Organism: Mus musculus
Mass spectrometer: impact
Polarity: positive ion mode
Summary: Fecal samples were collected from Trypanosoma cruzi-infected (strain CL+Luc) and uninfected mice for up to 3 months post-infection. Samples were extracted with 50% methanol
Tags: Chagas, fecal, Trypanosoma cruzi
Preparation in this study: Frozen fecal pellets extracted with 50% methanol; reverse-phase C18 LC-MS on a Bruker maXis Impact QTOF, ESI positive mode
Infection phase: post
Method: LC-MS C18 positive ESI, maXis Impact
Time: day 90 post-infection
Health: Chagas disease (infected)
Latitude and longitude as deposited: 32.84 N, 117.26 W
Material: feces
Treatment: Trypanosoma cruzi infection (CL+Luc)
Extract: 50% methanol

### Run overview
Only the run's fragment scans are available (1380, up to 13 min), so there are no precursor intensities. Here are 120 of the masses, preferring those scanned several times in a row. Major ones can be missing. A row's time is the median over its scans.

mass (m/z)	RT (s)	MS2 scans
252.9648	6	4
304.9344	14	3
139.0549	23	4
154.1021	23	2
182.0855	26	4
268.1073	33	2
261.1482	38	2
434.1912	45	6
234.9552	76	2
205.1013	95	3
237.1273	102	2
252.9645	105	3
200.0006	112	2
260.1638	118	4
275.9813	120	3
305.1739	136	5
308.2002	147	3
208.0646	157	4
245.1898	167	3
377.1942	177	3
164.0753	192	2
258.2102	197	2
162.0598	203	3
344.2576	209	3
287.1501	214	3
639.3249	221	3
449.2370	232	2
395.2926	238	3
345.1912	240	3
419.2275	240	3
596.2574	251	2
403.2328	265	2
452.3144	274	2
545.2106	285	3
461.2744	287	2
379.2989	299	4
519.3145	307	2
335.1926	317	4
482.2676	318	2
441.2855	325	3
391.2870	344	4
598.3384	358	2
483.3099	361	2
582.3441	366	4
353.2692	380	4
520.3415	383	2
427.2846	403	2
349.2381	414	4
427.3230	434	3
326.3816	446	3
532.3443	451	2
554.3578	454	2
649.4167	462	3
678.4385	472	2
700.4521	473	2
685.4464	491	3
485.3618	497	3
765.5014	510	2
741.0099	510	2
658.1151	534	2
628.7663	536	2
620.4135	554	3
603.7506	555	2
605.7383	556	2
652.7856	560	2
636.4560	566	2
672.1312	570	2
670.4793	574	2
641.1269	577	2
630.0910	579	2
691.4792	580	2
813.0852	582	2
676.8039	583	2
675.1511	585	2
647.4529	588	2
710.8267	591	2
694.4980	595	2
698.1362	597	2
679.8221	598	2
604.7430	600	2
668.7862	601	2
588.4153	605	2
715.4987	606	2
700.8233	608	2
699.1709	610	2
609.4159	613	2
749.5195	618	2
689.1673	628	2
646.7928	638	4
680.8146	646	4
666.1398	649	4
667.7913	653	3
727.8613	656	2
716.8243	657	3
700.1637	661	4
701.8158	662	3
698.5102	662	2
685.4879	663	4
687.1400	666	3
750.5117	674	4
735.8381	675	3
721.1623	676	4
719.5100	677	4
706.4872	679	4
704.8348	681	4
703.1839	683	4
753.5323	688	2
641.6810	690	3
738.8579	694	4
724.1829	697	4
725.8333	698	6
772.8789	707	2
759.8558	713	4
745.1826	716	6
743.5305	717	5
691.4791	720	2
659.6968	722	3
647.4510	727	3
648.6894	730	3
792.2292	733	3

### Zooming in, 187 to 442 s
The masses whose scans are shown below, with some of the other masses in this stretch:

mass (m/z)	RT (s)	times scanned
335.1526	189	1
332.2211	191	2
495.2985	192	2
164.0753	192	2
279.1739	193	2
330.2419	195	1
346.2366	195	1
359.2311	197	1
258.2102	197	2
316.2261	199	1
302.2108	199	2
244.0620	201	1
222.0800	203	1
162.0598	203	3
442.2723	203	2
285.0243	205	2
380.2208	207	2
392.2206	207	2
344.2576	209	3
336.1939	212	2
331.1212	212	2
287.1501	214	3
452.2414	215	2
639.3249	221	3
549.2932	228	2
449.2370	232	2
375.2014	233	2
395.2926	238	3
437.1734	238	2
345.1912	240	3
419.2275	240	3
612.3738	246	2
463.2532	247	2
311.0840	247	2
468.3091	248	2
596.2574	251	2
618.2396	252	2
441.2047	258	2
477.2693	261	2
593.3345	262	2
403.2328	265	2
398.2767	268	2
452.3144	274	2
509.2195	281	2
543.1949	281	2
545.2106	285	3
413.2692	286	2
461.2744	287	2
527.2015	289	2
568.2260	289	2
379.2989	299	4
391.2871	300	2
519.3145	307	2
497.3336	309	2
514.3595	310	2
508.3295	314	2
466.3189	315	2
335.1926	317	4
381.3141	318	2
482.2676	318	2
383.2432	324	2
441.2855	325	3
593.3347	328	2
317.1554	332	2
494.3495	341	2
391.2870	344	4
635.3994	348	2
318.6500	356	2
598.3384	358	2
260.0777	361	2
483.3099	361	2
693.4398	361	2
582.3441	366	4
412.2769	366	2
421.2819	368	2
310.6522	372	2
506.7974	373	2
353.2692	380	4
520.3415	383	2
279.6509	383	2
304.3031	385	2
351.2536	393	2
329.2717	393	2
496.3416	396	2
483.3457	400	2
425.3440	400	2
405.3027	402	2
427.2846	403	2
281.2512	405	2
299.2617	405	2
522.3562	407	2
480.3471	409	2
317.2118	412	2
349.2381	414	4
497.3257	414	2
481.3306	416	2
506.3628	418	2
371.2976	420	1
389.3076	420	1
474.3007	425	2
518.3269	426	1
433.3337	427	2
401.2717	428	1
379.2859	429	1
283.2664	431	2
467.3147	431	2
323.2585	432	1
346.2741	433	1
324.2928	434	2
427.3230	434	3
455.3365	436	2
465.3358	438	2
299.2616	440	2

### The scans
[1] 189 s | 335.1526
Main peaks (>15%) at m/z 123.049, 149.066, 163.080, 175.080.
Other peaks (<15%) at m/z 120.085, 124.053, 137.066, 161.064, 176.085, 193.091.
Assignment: C18H23O6+; most likely C18H22O6 as [M+H]+. No structure assigned. Some main peaks are unassigned, so the spectrum may be mixed.

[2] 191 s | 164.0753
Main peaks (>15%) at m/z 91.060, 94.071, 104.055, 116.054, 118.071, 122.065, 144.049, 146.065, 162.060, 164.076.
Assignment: Best ion formula, uncertain: C6H14NO2S+. A better scan would help confirm this. (p = 0.73).
Peaks: 116.054: C5H10NS+ | 118.071: C5H12NS+ | 122.065: C4H12NOS+ | 146.065: C6H12NOS+ | 164.076: C6H14NO2S+ (precursor)

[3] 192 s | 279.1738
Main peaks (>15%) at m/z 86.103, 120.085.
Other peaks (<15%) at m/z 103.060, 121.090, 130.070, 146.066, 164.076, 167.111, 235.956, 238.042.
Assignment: Best ion formula, uncertain: C15H23N2O3+. A better scan would help confirm this. Some main peaks are unassigned, so the spectrum may be mixed.

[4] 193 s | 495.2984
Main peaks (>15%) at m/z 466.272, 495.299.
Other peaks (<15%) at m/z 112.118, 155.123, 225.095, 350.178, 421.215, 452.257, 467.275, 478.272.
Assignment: C28H39N4O4+; most likely C28H38N4O4 as [M+H]+. No structure assigned. (p = 0.77). Likely class: Macrolactams.
Chance of each structure for C28H38N4O4 [M+H]+: O=C1CC2NCCCNCCCCN(CCCN1)C(=O)CCc1ccc(O)c(c1)Oc1ccc2cc1 (in silico) 17% | other 83%
Peaks: 350.178: C22H24NO3+ | 421.215: C25H29N2O4+ | 452.257: C26H34N3O4+ | 466.272: C27H36N3O4+ | 478.272: C28H36N3O4+ | 495.299: C28H39N4O4+ (precursor)

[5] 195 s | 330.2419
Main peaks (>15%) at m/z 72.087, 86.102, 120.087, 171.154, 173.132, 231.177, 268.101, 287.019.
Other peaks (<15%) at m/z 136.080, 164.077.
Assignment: Best ion formula, uncertain: C16H32N3O4+. Some main peaks are unassigned, so the spectrum may be mixed.

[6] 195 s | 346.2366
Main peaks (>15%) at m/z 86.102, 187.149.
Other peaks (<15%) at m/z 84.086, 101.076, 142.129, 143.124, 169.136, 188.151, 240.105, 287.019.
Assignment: C16H32N3O5+; most likely C16H31N3O5 as [M+H]+. No structure assigned. A better scan would help confirm this. (p = 0.73).
Peaks: 169.136: C9H17N2O+ | 187.149: C14H19+

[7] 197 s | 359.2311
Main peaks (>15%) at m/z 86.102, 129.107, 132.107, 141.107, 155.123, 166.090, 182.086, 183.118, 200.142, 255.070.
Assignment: Best ion formula, uncertain: C16H31N4O5+. A better scan would help confirm this. Some main peaks are unassigned, so the spectrum may be mixed.

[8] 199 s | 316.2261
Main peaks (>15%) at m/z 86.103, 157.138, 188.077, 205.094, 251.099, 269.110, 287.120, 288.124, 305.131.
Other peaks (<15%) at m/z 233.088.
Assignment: Best ion formula, uncertain: C15H30N3O4+. A better scan would help confirm this. Some main peaks are unassigned, so the spectrum may be mixed.

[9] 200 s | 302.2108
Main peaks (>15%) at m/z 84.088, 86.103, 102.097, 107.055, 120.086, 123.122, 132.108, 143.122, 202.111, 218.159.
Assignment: Best ion formula, uncertain: C14H28N3O4+. A better scan would help confirm this. Some main peaks are unassigned, so the spectrum may be mixed.

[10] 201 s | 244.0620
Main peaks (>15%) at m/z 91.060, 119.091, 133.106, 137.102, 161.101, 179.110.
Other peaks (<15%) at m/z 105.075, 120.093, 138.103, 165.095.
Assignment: Best ion formula, uncertain: C8H15NNaO4S+. Another ion of the same compound would help confirm this. Some main peaks are unassigned, so the spectrum may be mixed.

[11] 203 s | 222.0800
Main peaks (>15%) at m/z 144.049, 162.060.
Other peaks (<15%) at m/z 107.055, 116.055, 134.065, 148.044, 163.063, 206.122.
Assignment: C8H16NO4S+; most likely C8H15NO4S as [M+H]+. No structure assigned. (p = 0.80).
Peaks: 107.055: C4H11OS+ | 134.065: C5H12NOS+ | 144.049: C6H10NOS+ | 148.044: C5H10NO2S+ | 162.060: C6H12NO2S+

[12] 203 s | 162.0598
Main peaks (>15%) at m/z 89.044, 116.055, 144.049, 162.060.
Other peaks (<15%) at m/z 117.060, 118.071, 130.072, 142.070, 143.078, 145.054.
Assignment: C6H12NO2S+; most likely C6H11NO2S as [M+H]+. No structure assigned. A better scan would help confirm this. (p = 0.80).
Peaks: 116.055: C5H10NS+ | 144.049: C6H10NOS+ | 162.060: C6H12NO2S+ (precursor)

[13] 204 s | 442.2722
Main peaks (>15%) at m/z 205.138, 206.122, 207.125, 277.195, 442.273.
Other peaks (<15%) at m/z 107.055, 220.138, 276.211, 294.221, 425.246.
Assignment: Best ion formula, uncertain: C25H36N3O4+. A better scan would help confirm this. Some main peaks are unassigned, so the spectrum may be mixed.

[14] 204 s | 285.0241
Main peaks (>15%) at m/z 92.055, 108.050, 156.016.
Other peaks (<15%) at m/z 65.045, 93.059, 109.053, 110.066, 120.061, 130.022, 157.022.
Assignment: [M+H]+ of C10H9ClN4O2S, probably Sulfachloropyridazine, Nc1ccc(S(=O)(=O)Nc2ccc(Cl)nn2)cc1. Some main peaks are unassigned, so the spectrum may be mixed.

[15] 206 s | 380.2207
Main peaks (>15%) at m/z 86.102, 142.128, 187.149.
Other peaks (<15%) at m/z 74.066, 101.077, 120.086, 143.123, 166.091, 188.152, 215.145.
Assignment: C19H30N3O5+; most likely C19H29N3O5 as [M+H]+. No structure assigned. (p = 0.92). Likely class: Polypeptides.
Chance of each structure for C19H29N3O5 [M+H]+: Thr-Leu-Phe, CC(C)CC(NC(=O)C(N)C(C)O)C(=O)NC(Cc1ccccc1)C(=O)O 12% | Thr-Ile-Phe, CCC(C)C(NC(=O)C(N)C(C)O)C(=O)NC(Cc1ccccc1)C(=O)O 11% | other 77%
Peaks: 187.149: C14H19+

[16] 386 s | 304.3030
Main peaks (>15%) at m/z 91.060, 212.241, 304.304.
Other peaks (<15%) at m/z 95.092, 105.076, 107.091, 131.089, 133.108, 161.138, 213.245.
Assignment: Ion formula C21H38N+; adduct and structure open. A better scan would help confirm this. Some main peaks are unassigned, so the spectrum may be mixed.

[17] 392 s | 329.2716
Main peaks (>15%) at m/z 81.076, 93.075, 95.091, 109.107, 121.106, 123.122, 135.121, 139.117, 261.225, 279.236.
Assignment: C19H37O4+; most likely C19H36O4 as [M+H]+. No structure assigned. Some main peaks are unassigned, so the spectrum may be mixed.

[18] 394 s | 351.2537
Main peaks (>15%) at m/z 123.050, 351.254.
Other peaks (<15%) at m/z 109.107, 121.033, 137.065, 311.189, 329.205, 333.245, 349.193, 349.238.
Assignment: Comes out with scan 17, and together they fit one molecule, C19H36O4, as [M+H]+ there and [M+Na]+ here. The ion is then C19H36NaO4+.

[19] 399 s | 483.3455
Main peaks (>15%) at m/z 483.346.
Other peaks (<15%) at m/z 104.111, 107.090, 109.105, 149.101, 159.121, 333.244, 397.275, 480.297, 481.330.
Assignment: Best ion formula, uncertain: C31H47O4+. The call may need more than this one scan.

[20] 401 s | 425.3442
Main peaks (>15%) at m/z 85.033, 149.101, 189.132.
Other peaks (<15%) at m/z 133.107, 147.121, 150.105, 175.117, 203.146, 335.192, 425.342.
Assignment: Best ion formula, uncertain: C29H45O2+. Some main peaks are unassigned, so the spectrum may be mixed.

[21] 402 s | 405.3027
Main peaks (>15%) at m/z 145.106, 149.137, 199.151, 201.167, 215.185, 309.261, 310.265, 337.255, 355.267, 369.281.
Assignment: Ion formula C25H41O4+; adduct and structure open. A better scan would help confirm this. Some main peaks are unassigned, so the spectrum may be mixed.

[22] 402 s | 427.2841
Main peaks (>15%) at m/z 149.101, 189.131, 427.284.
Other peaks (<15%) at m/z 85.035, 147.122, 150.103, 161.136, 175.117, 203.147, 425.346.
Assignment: Ion formula C25H40NaO4+; adduct and structure open. Another ion of the same compound would help confirm this.

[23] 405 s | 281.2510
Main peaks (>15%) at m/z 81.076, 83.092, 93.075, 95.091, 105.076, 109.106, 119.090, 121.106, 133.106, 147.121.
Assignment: Ion formula C18H33O2+; adduct and structure open. Some main peaks are unassigned, so the spectrum may be mixed.

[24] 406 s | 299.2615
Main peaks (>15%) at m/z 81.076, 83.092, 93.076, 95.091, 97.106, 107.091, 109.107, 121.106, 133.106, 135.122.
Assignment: Best ion formula, uncertain: C18H35O3+. A better scan would help confirm this. Some main peaks are unassigned, so the spectrum may be mixed.

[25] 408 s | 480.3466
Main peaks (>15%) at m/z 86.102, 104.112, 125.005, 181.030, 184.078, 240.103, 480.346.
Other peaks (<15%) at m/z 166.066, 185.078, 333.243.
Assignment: C24H51NO6P+; most likely C24H50NO6P as [M+H]+. No structure assigned.

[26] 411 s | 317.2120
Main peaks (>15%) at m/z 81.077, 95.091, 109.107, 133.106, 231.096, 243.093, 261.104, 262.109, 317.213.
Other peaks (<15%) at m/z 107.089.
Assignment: Best ion formula, uncertain: C20H29O3+. A better scan would help confirm this. Some main peaks are unassigned, so the spectrum may be mixed.

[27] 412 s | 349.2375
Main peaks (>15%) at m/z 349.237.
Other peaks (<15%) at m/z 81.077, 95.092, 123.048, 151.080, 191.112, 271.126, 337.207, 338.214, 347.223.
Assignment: Best ion formula, uncertain: C21H33O4+. A better scan would help confirm this.

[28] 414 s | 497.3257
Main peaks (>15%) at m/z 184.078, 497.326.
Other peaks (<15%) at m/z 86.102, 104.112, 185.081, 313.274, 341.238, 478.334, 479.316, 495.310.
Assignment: Best ion formula, uncertain: C29H46NaO5+. A better scan would help confirm this.

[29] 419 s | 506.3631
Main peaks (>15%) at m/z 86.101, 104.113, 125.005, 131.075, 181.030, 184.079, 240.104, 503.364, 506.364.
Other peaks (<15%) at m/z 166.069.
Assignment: Ion formula C26H53NO6P+; adduct and structure open. A better scan would help confirm this. Some main peaks are unassigned, so the spectrum may be mixed.

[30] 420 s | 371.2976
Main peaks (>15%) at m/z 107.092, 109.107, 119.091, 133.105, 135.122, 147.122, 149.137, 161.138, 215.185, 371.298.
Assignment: Best ion formula, uncertain: C25H39O2+. A better scan would help confirm this. Some main peaks are unassigned, so the spectrum may be mixed.

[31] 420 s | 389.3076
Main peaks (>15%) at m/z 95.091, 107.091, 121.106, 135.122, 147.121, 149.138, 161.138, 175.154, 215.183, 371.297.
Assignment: Ion formula C25H41O3+; adduct and structure open. A better scan would help confirm this. Some main peaks are unassigned, so the spectrum may be mixed.

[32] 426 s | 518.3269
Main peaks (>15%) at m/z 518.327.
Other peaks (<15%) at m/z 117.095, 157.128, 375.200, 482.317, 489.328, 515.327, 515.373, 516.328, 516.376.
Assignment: Best ion formula, uncertain: C26H49NO7P+. A better scan would help confirm this.

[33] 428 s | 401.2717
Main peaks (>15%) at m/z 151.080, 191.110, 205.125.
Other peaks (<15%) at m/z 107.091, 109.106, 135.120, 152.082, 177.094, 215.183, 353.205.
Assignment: Best ion formula, uncertain: C23H38NaO4+. Another ion of the same compound would help confirm this. Some main peaks are unassigned, so the spectrum may be mixed.

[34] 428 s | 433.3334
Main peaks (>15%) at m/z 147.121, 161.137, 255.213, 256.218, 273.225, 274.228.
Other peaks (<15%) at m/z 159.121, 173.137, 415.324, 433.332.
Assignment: Best ion formula, uncertain: C27H45O4+. A better scan would help confirm this. (p = 0.89).
Chance of each structure for C27H44O4 [M+H]+: CC1COC(C2(O)OC3CC4C5CCC6CC(O)CCC6(C)C5CCC4(C)C3C2C)C1 17% | CC1COC2(OC3CC4C5CCC6CC(O)CCC6(C)C5CCC4(C)C3C2C)C(O)C1 4% | Barbourgenin, CC1C2C(CC3C4CCC5CC(O)CCC5(C)C4CCC32C)OC12CCC(CO)CO2 4% | other 75%
Peaks: 255.213: C19H27+ | 273.225: C19H29O+ | 415.324: C27H43O3+ | 433.332: C27H45O4+ (precursor)

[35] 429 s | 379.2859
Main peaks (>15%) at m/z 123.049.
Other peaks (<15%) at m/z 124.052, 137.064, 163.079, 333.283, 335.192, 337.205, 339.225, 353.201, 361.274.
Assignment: C23H39O4+; most likely C23H38O4 as [M+H]+. No structure assigned. Some main peaks are unassigned, so the spectrum may be mixed.

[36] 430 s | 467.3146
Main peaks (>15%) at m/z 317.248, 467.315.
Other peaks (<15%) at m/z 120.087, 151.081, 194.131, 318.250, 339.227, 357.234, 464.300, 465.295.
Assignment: Best ion formula, uncertain: C28H44NaO4+. A better scan would help confirm this. (p = 0.76)

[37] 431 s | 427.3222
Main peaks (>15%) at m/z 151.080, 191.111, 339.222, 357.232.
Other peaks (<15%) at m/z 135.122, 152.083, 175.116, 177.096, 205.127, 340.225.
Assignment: C28H43O3+; most likely C28H42O3 as [M+H]+. No structure assigned. Some main peaks are unassigned, so the spectrum may be mixed.

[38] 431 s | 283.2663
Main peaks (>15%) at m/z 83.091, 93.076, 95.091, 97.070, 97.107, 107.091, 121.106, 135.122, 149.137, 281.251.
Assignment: Best ion formula, uncertain: C18H35O2+. Some main peaks are unassigned, so the spectrum may be mixed.

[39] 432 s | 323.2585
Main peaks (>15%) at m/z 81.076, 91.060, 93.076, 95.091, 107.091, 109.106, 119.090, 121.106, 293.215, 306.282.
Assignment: Best ion formula, uncertain: C20H35O3+. Some main peaks are unassigned, so the spectrum may be mixed.

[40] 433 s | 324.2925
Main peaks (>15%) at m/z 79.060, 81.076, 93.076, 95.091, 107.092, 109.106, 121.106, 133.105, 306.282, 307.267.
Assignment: Best ion formula, uncertain: C20H38NO2+. A better scan would help confirm this. Some main peaks are unassigned, so the spectrum may be mixed.

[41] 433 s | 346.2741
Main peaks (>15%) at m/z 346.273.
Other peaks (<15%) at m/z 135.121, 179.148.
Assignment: Best ion formula, uncertain: C22H36NO2+. A better scan would help confirm this.

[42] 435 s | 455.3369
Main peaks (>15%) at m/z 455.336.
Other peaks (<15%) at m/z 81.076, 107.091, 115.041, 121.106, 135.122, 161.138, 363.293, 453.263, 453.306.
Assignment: Best ion formula, uncertain: C24H48NaO6+. A better scan would help confirm this.

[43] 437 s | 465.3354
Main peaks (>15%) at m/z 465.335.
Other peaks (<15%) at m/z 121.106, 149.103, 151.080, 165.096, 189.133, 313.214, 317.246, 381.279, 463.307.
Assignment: Ion formula C29H46NaO3+; adduct and structure open. Another ion of the same compound would help confirm this.

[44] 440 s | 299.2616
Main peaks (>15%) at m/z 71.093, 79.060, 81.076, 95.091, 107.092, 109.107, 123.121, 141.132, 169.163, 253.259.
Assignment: Best ion formula, uncertain: C18H35O3+. Another ion of the same compound would help confirm this. Some main peaks are unassigned, so the spectrum may be mixed.

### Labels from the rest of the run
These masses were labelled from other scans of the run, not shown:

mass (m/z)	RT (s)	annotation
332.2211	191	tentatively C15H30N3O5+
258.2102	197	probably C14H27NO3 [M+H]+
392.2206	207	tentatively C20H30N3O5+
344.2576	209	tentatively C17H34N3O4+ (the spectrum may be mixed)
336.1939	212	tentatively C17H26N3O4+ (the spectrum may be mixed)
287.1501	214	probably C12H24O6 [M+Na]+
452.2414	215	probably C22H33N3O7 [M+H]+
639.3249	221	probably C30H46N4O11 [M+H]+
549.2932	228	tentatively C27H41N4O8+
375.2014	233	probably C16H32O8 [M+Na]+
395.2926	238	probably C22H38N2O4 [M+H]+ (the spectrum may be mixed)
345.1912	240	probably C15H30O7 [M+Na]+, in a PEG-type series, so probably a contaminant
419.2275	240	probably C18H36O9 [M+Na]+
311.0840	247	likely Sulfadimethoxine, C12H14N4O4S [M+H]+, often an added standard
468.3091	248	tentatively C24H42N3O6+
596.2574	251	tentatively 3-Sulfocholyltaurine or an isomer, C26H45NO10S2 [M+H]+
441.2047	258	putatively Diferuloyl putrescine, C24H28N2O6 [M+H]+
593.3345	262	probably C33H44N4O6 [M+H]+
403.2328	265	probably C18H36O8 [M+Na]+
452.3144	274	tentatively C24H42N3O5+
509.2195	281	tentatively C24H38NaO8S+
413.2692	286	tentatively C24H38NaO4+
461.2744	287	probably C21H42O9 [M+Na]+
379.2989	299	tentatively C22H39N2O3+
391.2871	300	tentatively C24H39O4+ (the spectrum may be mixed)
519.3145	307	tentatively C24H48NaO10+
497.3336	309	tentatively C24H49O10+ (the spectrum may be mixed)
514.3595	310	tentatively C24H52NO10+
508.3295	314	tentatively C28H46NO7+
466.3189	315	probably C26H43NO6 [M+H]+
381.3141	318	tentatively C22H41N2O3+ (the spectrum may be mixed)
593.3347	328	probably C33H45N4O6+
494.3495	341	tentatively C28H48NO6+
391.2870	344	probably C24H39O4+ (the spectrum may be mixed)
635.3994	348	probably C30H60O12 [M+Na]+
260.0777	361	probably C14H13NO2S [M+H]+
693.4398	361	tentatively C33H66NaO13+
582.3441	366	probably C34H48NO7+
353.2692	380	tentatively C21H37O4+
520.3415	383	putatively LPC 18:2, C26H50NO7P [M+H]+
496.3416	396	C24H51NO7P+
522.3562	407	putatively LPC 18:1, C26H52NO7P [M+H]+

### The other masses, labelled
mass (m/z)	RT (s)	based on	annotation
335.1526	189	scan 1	probably C18H22O6 [M+H]+ (the spectrum may be mixed)
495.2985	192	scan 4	probably C28H38N4O4 [M+H]+
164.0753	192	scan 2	tentatively C6H14NO2S+
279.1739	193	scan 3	tentatively C15H23N2O3+ (the spectrum may be mixed)
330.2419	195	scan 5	tentatively C16H32N3O4+ (the spectrum may be mixed)
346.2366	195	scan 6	probably C16H31N3O5 [M+H]+
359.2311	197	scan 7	tentatively C16H31N4O5+ (the spectrum may be mixed)
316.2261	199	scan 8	tentatively C15H30N3O4+ (the spectrum may be mixed)
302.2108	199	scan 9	tentatively C14H28N3O4+ (the spectrum may be mixed)
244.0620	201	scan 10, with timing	probably [M+Na]+ of the molecule that gives 222.0800 (C8H15NO4S)
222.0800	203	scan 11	probably C8H15NO4S [M+H]+
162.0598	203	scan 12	probably C6H11NO2S [M+H]+
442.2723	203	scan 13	tentatively C25H36N3O4+ (the spectrum may be mixed)
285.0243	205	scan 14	likely Sulfachloropyridazine, C10H9ClN4O2S [M+H]+ (the spectrum may be mixed), often an added standard
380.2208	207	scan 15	probably C19H29N3O5 [M+H]+
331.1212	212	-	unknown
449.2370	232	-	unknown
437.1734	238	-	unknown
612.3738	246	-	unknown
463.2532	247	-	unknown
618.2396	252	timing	probably [M+Na]+ of the molecule that gives 596.2574 (tentatively 3-Sulfocholyltaurine or an isomer)
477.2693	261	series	probably a PEG-type polymer or detergent, one of a series with steps of C2H4O
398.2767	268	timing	probably [M+NH4]+ of the molecule that gives 403.2328 (C18H36O8)
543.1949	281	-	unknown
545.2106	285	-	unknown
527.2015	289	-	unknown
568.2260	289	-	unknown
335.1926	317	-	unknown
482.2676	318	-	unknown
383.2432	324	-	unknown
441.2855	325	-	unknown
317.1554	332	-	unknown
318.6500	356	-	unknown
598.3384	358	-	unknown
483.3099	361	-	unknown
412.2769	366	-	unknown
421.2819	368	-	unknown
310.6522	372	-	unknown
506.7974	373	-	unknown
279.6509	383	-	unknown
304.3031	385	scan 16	probably C21H38N+ (the spectrum may be mixed)
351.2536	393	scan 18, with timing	probably [M+Na]+ of the molecule that gives 329.2717 (C19H36O4)
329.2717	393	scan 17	probably C19H36O4 [M+H]+ (the spectrum may be mixed)
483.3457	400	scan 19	tentatively C31H47O4+
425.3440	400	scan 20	tentatively C29H45O2+ (the spectrum may be mixed)
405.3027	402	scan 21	probably C25H41O4+ (the spectrum may be mixed)
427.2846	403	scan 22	probably C25H40NaO4+
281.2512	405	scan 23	probably C18H33O2+ (the spectrum may be mixed)
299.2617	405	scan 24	tentatively C18H35O3+ (the spectrum may be mixed)
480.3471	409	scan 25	probably C24H50NO6P [M+H]+
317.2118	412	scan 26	tentatively C20H29O3+ (the spectrum may be mixed)
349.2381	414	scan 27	tentatively C21H33O4+
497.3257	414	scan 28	tentatively C29H46NaO5+
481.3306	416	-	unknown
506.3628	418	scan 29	probably C26H53NO6P+ (the spectrum may be mixed)
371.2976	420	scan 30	tentatively C25H39O2+ (the spectrum may be mixed)
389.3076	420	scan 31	probably C25H41O3+ (the spectrum may be mixed)
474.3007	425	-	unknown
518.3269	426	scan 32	tentatively C26H49NO7P+
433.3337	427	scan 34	tentatively C27H45O4+
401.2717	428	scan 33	tentatively C23H38NaO4+ (the spectrum may be mixed)
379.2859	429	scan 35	probably C23H38O4 [M+H]+ (the spectrum may be mixed)
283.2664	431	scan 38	tentatively C18H35O2+ (the spectrum may be mixed)
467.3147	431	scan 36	tentatively C28H44NaO4+
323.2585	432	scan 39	tentatively C20H35O3+ (the spectrum may be mixed)
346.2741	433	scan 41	tentatively C22H36NO2+
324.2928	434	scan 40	tentatively C20H38NO2+ (the spectrum may be mixed)
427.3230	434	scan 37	probably C28H42O3 [M+H]+ (the spectrum may be mixed)
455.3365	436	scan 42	tentatively C24H48NaO6+
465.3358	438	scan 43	probably C29H46NaO3+
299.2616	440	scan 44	tentatively C18H35O3+ (the spectrum may be mixed)

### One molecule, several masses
- At 203 s, 2 masses probably come from one molecule, C8H15NO4S: 222.0800 [M+H]+ and 244.0620 [M+Na]+.
- At 251 s, 2 masses probably come from one molecule, tentatively 3-Sulfocholyltaurine or an isomer (C26H45NO10S2): 596.2574 [M+H]+ and 618.2396 [M+Na]+.
- At 265 s, 2 masses probably come from one molecule, C18H36O8: 403.2328 [M+Na]+ and 398.2767 [M+NH4]+.
- At 393 s, 2 masses probably come from one molecule, C19H36O4: 329.2717 [M+H]+ and 351.2536 [M+Na]+.